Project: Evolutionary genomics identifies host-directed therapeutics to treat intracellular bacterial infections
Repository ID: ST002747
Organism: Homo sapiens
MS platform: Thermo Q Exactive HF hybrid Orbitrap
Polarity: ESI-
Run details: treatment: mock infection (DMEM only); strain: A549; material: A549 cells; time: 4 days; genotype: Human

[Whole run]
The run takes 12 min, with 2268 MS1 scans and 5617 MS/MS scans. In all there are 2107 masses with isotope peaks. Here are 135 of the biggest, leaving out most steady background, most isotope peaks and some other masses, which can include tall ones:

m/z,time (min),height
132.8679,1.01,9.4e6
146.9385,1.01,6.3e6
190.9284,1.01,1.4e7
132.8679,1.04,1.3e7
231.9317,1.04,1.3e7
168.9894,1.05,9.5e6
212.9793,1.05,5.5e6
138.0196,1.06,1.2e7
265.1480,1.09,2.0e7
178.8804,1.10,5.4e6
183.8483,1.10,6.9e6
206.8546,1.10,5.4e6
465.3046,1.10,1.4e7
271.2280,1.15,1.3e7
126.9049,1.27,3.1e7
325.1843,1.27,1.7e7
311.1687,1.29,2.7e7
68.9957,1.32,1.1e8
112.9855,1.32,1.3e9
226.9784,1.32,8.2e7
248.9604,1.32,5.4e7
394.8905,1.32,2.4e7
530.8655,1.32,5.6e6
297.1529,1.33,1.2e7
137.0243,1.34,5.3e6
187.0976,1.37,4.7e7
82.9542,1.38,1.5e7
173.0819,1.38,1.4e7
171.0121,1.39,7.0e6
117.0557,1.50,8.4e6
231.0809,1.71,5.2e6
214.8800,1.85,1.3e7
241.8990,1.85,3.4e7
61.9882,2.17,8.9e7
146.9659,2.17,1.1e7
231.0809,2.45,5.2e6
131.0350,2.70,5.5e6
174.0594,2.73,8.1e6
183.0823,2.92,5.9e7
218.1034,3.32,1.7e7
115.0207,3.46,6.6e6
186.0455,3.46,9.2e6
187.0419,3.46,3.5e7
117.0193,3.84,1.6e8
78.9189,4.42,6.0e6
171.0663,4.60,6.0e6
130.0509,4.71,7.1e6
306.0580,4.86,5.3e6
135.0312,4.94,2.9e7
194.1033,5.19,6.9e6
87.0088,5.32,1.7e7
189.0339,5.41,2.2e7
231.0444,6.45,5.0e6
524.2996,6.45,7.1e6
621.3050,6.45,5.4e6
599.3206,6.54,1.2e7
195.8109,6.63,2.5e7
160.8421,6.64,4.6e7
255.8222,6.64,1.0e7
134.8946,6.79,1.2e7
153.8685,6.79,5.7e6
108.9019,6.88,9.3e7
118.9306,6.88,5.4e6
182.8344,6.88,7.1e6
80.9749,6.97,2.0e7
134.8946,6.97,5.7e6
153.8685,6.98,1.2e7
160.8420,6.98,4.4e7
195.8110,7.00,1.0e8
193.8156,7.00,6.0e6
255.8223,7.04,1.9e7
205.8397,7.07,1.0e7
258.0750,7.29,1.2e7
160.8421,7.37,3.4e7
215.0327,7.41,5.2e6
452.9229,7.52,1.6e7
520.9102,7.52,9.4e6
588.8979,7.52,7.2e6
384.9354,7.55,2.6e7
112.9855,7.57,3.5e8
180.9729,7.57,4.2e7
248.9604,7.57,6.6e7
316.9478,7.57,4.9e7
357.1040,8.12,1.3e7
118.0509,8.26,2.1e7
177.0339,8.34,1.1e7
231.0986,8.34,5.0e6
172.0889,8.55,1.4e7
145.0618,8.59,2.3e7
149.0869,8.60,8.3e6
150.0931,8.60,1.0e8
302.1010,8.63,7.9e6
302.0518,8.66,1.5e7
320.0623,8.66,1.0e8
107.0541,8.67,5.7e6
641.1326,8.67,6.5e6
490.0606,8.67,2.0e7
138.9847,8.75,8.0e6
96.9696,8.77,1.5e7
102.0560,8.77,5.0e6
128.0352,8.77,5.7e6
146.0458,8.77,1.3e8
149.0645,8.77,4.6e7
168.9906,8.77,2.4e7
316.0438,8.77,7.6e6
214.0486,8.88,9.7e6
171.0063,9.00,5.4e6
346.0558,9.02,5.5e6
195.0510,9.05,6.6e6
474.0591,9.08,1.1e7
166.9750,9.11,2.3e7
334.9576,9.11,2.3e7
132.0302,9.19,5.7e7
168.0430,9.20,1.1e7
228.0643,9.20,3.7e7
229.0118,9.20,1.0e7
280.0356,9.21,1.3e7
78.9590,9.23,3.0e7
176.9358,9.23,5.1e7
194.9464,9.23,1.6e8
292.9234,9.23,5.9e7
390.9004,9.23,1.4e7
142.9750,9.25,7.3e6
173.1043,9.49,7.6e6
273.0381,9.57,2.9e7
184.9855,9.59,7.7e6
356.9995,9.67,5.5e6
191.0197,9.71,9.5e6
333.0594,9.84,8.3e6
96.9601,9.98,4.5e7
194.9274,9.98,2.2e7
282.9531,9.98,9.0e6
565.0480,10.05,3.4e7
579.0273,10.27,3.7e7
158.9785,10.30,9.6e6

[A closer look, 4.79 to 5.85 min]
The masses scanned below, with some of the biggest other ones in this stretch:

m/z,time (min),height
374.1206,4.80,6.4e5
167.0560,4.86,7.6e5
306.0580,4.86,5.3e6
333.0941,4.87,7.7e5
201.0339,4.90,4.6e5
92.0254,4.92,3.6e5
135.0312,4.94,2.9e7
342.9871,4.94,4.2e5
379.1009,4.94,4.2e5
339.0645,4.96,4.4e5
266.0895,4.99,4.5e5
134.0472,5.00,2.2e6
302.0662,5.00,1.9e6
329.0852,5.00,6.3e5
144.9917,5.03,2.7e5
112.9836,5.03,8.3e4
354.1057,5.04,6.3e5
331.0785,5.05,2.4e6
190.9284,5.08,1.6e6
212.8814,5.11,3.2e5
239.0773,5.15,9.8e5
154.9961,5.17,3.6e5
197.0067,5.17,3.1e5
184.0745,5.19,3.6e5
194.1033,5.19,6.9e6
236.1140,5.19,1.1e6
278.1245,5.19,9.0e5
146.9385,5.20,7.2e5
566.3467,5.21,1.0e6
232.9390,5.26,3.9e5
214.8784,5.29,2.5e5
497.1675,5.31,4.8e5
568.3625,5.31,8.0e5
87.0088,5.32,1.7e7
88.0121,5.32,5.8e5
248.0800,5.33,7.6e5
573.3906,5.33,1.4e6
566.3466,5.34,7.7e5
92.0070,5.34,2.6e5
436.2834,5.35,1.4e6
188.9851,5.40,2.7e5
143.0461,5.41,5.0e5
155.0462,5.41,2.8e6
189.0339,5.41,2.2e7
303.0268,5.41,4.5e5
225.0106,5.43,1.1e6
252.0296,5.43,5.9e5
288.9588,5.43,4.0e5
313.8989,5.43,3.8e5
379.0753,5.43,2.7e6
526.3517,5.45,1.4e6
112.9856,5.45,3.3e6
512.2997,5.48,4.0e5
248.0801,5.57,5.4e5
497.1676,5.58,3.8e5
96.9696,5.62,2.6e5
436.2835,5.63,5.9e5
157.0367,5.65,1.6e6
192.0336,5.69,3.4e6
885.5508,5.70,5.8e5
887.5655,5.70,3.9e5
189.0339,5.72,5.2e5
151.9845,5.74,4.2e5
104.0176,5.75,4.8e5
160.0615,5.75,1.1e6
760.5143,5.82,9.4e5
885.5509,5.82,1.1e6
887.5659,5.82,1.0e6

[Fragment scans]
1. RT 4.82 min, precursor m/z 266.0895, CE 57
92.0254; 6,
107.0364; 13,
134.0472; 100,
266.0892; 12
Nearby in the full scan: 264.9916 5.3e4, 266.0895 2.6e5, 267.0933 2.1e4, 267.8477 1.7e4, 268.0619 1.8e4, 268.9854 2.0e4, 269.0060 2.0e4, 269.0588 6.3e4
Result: [M-H]- of C10H13N5O4, probably Adenosine, Nc1ncnc2c1ncn2C1OC(CO)C(O)C1O.
Peaks: 92.0254 C4H2N3-; 107.0364 C4H3N4-; 134.0472 C5H4N5- deprotonated adenine; 266.0892 C10H12N5O4- (precursor)
Ranked candidates for C10H13N5O4 [M-H]-: Adenosine, Nc1ncnc2c1ncn2C1OC(CO)C(O)C1O, p=78%; something else, p=22%

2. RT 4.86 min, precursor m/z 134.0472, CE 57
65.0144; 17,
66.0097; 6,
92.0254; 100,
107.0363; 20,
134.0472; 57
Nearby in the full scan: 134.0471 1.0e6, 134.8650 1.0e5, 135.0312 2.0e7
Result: Composition C5H4N5-; not identified further. This scan alone may not settle the call.
Peaks: 65.0144 C3HN2- (loss of C2H3N3); 92.0254 C4H2N3- (loss of CH2N2); 107.0363 C4H3N4- (loss of HCN); 134.0472 C5H4N5- (precursor)

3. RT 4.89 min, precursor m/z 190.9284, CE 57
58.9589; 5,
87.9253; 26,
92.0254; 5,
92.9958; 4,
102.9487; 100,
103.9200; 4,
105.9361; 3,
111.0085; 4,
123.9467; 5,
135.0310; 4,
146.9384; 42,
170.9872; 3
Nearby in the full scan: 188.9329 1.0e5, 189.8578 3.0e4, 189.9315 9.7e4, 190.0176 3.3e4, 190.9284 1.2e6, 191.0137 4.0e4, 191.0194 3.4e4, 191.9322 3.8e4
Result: Reads as inorganic or metal-containing ion.

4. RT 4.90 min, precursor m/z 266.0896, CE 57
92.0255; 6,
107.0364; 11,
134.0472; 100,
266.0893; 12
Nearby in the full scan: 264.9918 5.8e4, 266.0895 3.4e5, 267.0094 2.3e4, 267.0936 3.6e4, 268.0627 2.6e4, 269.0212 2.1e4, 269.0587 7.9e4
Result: [M-H]- of C10H13N5O4, probably Adenosine, Nc1ncnc2c1ncn2C1OC(CO)C(O)C1O.
Peaks: 92.0255 C4H2N3-; 107.0364 C4H3N4-; 134.0472 C5H4N5- deprotonated adenine; 266.0893 C10H12N5O4- (precursor)
Ranked candidates for C10H13N5O4 [M-H]-: Adenosine, Nc1ncnc2c1ncn2C1OC(CO)C(O)C1O, p=78%; something else, p=22%

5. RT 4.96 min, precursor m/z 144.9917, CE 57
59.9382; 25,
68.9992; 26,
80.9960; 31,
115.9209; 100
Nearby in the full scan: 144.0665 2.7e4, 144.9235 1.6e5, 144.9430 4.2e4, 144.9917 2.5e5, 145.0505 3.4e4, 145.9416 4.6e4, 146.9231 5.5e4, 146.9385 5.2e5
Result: Best ion formula, uncertain: C3HF4O2-. This scan alone may not settle the call. Some main peaks are unassigned, so the spectrum may be mixed.

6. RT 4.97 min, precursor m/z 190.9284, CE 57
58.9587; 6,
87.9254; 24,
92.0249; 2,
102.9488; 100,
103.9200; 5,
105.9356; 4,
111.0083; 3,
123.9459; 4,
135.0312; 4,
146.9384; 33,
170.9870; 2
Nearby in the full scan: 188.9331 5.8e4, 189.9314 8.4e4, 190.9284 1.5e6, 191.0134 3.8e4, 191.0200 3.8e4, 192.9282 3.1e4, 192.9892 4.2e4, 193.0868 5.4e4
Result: Reads as inorganic or metal-containing ion.

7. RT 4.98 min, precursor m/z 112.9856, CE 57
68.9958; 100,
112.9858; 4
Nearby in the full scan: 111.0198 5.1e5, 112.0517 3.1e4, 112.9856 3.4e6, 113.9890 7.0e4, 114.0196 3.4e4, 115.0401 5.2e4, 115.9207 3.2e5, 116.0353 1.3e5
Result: [M-H]- of C2HF3O2; best candidate, uncertain: Trifluoroacetic acid, O=C(O)C(F)(F)F. This scan alone may not settle the call.
Peaks: 68.9958 CF3- (loss of CO2); 112.9858 C2F3O2- (precursor)
Ranked candidates for C2HF3O2 [M-H]-: Trifluoroacetic acid, O=C(O)C(F)(F)F, p=54%; 2,2-difluoro-2-hydroxyacetyl fluoride, O=C(F)C(O)(F)F, p=8%; difluoromethyl carbonofluoridate, O=C(F)OC(F)F, p=3%; something else, p=35%

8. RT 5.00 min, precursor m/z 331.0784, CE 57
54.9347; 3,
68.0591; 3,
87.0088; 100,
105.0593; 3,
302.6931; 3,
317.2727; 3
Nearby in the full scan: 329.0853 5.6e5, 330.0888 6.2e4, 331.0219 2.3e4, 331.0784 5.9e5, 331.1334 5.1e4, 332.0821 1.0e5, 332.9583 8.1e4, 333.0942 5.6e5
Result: Best ion formula, uncertain: C12H15N2O9-. This scan alone may not settle the call.
Peaks: 87.0088 C3H3O3-

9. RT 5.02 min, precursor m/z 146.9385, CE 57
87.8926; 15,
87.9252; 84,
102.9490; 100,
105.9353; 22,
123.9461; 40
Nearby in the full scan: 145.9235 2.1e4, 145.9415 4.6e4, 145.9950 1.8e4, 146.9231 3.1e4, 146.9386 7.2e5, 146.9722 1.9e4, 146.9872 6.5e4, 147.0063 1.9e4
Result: Reads as iron adduct ion (FeC2H3O4-).

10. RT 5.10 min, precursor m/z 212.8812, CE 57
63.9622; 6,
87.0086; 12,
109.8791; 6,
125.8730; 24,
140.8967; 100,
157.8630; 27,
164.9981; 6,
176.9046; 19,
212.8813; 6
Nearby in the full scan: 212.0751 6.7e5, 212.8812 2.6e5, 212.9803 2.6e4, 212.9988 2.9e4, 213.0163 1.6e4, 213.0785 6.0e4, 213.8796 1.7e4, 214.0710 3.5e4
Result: Reads as inorganic or metal-containing ion.

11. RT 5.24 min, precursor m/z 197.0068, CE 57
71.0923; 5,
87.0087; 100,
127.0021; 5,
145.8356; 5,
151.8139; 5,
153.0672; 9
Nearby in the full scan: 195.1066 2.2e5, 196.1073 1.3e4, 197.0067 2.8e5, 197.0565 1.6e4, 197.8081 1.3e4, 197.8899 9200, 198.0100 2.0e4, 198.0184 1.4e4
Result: No formula scored well. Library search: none.

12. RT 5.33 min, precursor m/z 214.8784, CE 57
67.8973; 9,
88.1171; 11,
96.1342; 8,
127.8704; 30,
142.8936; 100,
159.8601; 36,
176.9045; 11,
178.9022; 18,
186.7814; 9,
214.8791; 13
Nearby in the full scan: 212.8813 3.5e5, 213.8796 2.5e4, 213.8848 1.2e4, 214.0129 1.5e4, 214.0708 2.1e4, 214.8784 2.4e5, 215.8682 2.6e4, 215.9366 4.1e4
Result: Reads as inorganic or metal-containing ion.

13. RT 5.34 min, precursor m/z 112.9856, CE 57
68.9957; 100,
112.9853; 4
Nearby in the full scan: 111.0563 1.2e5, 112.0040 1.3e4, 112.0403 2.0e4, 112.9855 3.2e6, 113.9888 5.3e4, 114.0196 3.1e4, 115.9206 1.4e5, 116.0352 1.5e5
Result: [M-H]- of C2HF3O2; best candidate, uncertain: Trifluoroacetic acid, O=C(O)C(F)(F)F. This scan alone may not settle the call.
Peaks: 68.9957 CF3- (loss of CO2); 112.9853 C2F3O2- (precursor)
Ranked candidates for C2HF3O2 [M-H]-: Trifluoroacetic acid, O=C(O)C(F)(F)F, p=54%; 2,2-difluoro-2-hydroxyacetyl fluoride, O=C(F)C(O)(F)F, p=9%; difluoromethyl carbonofluoridate, O=C(F)OC(F)F, p=4%; something else, p=33%

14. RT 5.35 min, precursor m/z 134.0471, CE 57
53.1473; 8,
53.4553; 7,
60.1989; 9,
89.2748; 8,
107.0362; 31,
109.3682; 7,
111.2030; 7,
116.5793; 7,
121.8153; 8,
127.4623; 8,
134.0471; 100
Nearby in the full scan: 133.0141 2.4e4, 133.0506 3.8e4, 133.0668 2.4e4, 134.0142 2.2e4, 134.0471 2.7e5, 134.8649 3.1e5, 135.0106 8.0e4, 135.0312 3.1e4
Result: Composition C5H4N5-; not identified further. This scan alone may not settle the call.

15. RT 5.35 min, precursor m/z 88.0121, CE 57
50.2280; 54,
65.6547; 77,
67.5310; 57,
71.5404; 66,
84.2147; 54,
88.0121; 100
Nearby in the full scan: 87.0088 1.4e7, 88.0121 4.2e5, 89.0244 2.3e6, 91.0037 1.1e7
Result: Composition C3H3O3-; not identified further. What was isolated is the M+1 isotope of that ion.

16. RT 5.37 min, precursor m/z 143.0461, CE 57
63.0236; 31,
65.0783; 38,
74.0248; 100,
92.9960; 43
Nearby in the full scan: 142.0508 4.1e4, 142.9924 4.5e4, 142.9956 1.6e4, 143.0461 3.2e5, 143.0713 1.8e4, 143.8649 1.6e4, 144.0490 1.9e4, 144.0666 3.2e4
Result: Composition C5H7N2O3-; not identified further.

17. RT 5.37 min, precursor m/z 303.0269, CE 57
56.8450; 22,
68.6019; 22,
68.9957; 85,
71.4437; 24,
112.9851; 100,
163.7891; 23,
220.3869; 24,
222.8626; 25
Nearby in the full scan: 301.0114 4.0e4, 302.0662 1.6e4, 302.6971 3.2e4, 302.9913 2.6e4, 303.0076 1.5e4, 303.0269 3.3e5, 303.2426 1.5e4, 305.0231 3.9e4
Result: Composition C8H10F3N2O5S-; not identified further. Class: Carboxylic acids and derivatives. This ion alone may not settle the call.
Peaks: 68.9957 CF3-; 112.9851 C2F3O2-

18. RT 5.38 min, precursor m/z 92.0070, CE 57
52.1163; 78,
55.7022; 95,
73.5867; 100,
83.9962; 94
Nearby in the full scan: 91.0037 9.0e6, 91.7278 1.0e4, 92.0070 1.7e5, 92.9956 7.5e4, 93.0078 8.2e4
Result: Best ion formula, uncertain: C2H3O4-. What was isolated is the M+1 isotope of that ion.

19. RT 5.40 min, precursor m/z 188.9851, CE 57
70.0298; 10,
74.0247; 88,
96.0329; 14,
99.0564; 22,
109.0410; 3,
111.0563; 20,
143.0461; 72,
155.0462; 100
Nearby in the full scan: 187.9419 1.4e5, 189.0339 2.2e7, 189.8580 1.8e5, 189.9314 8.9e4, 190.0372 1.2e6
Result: No formula scored well. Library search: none. The spectrum may be mixed.

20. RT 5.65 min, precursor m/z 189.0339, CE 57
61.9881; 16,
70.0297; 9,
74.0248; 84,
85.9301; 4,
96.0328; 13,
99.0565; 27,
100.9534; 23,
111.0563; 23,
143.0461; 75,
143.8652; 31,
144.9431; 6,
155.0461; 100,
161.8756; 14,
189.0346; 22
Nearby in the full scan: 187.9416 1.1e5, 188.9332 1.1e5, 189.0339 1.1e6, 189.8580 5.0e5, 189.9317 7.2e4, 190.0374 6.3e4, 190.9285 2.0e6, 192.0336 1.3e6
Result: Composition C6H9N2O3S-; not identified further. Class: Carboxylic acids and derivatives.
Peaks: 70.0297 C3H4NO-; 74.0248 C2H4NO2-; 96.0328 C4H4N2O-•; 99.0565 C4H7N2O- (loss of C2H2O2S); 111.0563 C5H7N2O- (loss of CH2O2S); 143.0461 C5H7N2O3- (loss of CH2S); 155.0461 C6H7N2O3- (loss of H2S); 189.0346 C6H9N2O3S- (precursor)

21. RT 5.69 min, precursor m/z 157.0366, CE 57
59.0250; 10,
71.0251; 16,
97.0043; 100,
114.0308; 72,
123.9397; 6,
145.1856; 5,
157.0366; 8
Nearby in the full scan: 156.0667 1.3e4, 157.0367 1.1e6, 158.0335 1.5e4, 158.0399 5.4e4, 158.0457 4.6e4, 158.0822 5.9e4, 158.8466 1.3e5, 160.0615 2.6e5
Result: C4H6N4O3, seen as [M-H]-; assigned to Allantoin, NC(=O)NC1N=C(O)N=C1O.
Peaks: 71.0251 C2H3N2O- (loss of C2H2N2O2); 97.0043 C3HN2O2- (loss of CH4N2O); 114.0308 C3H4N3O2- (loss of HNCO); 157.0366 C4H5N4O3- (precursor)
Ranked candidates for C4H6N4O3 [M-H]-: Allantoin, NC(=O)NC1N=C(O)N=C1O, p=96%; something else, p=4%

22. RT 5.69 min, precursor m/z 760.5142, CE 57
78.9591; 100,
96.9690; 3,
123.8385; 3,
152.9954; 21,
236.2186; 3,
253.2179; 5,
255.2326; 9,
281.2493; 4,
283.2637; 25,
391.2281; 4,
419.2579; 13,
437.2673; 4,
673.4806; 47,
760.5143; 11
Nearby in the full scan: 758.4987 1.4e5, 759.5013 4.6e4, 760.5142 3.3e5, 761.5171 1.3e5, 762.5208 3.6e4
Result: Fragments are those of a phosphatidylserine. Mass fits PS 34:1, C40H76NO10P, as [M-H]-. Sum composition; the individual chains are not resolved.
Peaks: 78.9591 O3P-; 152.9954 C3H6O5P-; 253.2179 C16H29O2-; 255.2326 C16H31O2-; 281.2493 C18H33O2-; 283.2637 C18H35O2-; 437.2673 C21H42O7P-; 673.4806 C37H70O8P- (loss of C3H5NO2); 760.5143 C40H75NO10P- (precursor)

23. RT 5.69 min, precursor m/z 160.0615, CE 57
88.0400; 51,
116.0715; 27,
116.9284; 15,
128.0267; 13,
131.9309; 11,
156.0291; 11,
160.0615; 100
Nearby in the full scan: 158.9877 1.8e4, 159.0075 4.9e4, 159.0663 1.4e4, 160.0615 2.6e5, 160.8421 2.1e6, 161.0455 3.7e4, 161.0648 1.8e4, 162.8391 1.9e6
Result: Composition C6H10NO4-; not identified further.
Peaks: 88.0400 C3H6NO2- (loss of C3H4O2); 116.0715 C5H10NO2- (loss of CO2); 160.0615 C6H10NO4- (precursor)

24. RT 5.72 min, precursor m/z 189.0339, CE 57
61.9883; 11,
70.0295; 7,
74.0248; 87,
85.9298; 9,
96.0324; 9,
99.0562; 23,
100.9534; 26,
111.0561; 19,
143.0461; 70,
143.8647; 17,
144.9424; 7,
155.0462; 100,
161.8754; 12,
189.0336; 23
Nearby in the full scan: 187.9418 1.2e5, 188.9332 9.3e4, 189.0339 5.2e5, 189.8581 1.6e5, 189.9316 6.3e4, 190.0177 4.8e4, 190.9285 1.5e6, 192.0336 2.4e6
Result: Composition C6H9N2O3S-; not identified further. Class: Carboxylic acids and derivatives.
Peaks: 70.0295 C3H4NO-; 74.0248 C2H4NO2-; 99.0562 C4H7N2O- (loss of C2H2O2S); 111.0561 C5H7N2O- (loss of CH2O2S); 143.0461 C5H7N2O3- (loss of CH2S); 155.0462 C6H7N2O3- (loss of H2S); 189.0336 C6H9N2O3S- (precursor)

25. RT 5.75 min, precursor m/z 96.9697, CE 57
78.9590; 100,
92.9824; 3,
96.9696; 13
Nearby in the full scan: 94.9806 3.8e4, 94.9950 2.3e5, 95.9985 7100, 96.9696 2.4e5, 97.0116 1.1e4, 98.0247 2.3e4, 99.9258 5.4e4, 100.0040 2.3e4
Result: Composition H2O4P-; not identified further. Possibly formed in the source.
Peaks: 78.9590 O3P- (loss of H2O); 96.9696 H2O4P- (precursor)

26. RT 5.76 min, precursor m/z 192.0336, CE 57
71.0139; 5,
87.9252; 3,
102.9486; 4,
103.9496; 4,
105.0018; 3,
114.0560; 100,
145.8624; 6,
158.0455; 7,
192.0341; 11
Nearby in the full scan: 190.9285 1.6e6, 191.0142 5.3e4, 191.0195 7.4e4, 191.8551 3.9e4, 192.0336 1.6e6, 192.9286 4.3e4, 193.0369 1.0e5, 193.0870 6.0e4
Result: Likely formula C6H11NO4S ([M-H]-, ion C6H10NO4S-).
Peaks: 71.0139 C3H3O2-; 114.0560 C5H8NO2- (loss of CH2O2S); 158.0455 C6H8NO4- (loss of H2S); 192.0341 C6H10NO4S- (precursor)
Ranked candidates for C6H11NO4S [M-H]-: 2-(1-carboxyethylamino)-3-sulfanylpropanoic acid, CC(NC(CS)C(=O)O)C(=O)O, p=16%; 2-(2-sulfanylethylamino)butanedioic acid, O=C(O)CC(NCCS)C(=O)O, p=5%; something else, p=79%

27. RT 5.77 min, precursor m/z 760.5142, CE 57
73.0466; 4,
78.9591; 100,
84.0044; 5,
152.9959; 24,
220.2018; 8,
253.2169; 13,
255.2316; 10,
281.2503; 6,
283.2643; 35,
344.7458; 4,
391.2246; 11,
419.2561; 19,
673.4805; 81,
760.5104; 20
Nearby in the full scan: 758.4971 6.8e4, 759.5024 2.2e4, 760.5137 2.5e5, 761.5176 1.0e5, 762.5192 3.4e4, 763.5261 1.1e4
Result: PS 16:1_18:0, C40H76NO10P, [M-H]-; phosphatidylserine by its class-specific fragments. Double-bond positions are not determined.
Peaks: 78.9591 O3P-; 152.9959 C3H6O5P-; 253.2169 C16H29O2-; 283.2643 C18H35O2-; 391.2246 C19H36O6P-; 419.2561 C21H40O6P-; 673.4805 C37H70O8P- (loss of C3H5NO2); 760.5104 C40H75NO10P- (precursor)

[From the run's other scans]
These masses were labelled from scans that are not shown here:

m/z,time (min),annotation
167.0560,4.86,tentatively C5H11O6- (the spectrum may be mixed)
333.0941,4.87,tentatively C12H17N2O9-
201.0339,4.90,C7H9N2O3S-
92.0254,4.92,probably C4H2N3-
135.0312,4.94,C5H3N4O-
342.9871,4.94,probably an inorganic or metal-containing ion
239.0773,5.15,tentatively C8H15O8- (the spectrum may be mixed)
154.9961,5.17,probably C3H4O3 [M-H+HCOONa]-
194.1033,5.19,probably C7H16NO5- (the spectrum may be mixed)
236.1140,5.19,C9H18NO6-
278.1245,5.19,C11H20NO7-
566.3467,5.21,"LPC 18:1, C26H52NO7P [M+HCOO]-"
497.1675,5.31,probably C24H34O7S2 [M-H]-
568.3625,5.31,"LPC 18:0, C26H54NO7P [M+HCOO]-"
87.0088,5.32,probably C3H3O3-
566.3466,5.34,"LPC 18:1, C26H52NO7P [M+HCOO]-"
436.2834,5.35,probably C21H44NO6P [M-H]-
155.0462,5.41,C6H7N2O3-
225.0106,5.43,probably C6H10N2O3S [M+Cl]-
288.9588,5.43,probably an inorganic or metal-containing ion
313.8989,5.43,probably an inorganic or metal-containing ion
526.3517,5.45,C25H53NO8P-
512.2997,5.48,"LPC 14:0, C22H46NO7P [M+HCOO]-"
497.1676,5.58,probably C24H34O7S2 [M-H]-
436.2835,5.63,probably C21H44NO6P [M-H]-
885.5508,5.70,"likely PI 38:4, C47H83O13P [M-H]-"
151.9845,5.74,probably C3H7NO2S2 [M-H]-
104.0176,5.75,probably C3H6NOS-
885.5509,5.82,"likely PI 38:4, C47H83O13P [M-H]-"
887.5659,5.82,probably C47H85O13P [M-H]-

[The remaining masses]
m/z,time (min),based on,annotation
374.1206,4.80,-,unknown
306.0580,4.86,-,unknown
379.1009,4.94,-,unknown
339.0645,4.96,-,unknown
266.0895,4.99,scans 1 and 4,"likely Adenosine, C10H13N5O4 [M-H]-"
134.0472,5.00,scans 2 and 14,probably C5H4N5-
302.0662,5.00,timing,probably [M+Cl]- of the molecule that gives 266.0895 (likely Adenosine)
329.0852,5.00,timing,probably [M+NO3]- of the molecule that gives 266.0895 (likely Adenosine)
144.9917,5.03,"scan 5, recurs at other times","tentatively C3HF4O2- (the spectrum may be mixed) (perhaps background, or a peak's tail)"
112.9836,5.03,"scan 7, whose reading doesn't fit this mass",unknown
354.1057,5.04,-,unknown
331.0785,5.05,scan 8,tentatively C12H15N2O9-
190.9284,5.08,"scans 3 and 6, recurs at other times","probably an inorganic or metal-containing ion (perhaps background, or a peak's tail)"
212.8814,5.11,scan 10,probably an inorganic or metal-containing ion
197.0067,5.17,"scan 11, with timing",probably [2M+Na-2H]- of the molecule that gives 154.9961 (C3H4O3)
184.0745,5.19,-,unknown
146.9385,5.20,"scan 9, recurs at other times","probably an iron adduct ion (perhaps background, or a peak's tail)"
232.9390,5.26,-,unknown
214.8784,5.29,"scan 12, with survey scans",probably an isotope peak of 212.8814
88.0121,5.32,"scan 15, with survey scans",probably an isotope peak of 87.0088
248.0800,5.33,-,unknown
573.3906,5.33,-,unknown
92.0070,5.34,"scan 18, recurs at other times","perhaps an isotope peak of C2H3O4- (perhaps background, or a peak's tail)"
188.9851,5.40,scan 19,unknown
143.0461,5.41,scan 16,probably C5H7N2O3-
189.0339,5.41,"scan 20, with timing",probably [M-H]- of the molecule that gives 225.0106 (C6H10N2O3S)
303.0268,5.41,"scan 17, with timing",probably [M+CF3COO]- of the molecule that gives 225.0106 (C6H10N2O3S)
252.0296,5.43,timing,probably [M+NO3]- of the molecule that gives 225.0106 (C6H10N2O3S)
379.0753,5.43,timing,probably [2M-H]- of the molecule that gives 225.0106 (C6H10N2O3S)
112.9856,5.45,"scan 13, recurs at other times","tentatively Trifluoroacetic acid, C2HF3O2 [M-H]-, usually a lab contaminant (perhaps background, or a peak's tail)"
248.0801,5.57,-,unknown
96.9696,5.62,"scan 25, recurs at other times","probably H2O4P- (perhaps background, or a peak's tail)"
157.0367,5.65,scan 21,"Allantoin, C4H6N4O3 [M-H]-"
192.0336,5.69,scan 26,probably C6H11NO4S [M-H]-
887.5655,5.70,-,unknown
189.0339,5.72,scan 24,C6H9N2O3S-
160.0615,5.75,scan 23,C6H10NO4-
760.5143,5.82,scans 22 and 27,"PS 34:1, C40H76NO10P [M-H]-"

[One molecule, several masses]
- At 4.99 min, 3 masses probably come from one molecule, likely Adenosine (C10H13N5O4): 266.0895 [M-H]-, 302.0662 [M+Cl]- and 329.0852 [M+NO3]-.
- At 5.17 min, 2 masses probably come from one molecule, C3H4O3: 154.9961 [M-H+HCOONa]- and 197.0067 [2M+Na-2H]-.
- At 5.43 min, 5 masses probably come from one molecule, C6H10N2O3S: 225.0106 [M+Cl]-, 189.0339 [M-H]-, 252.0296 [M+NO3]-, 303.0268 [M+CF3COO]- and 379.0753 [2M-H]-.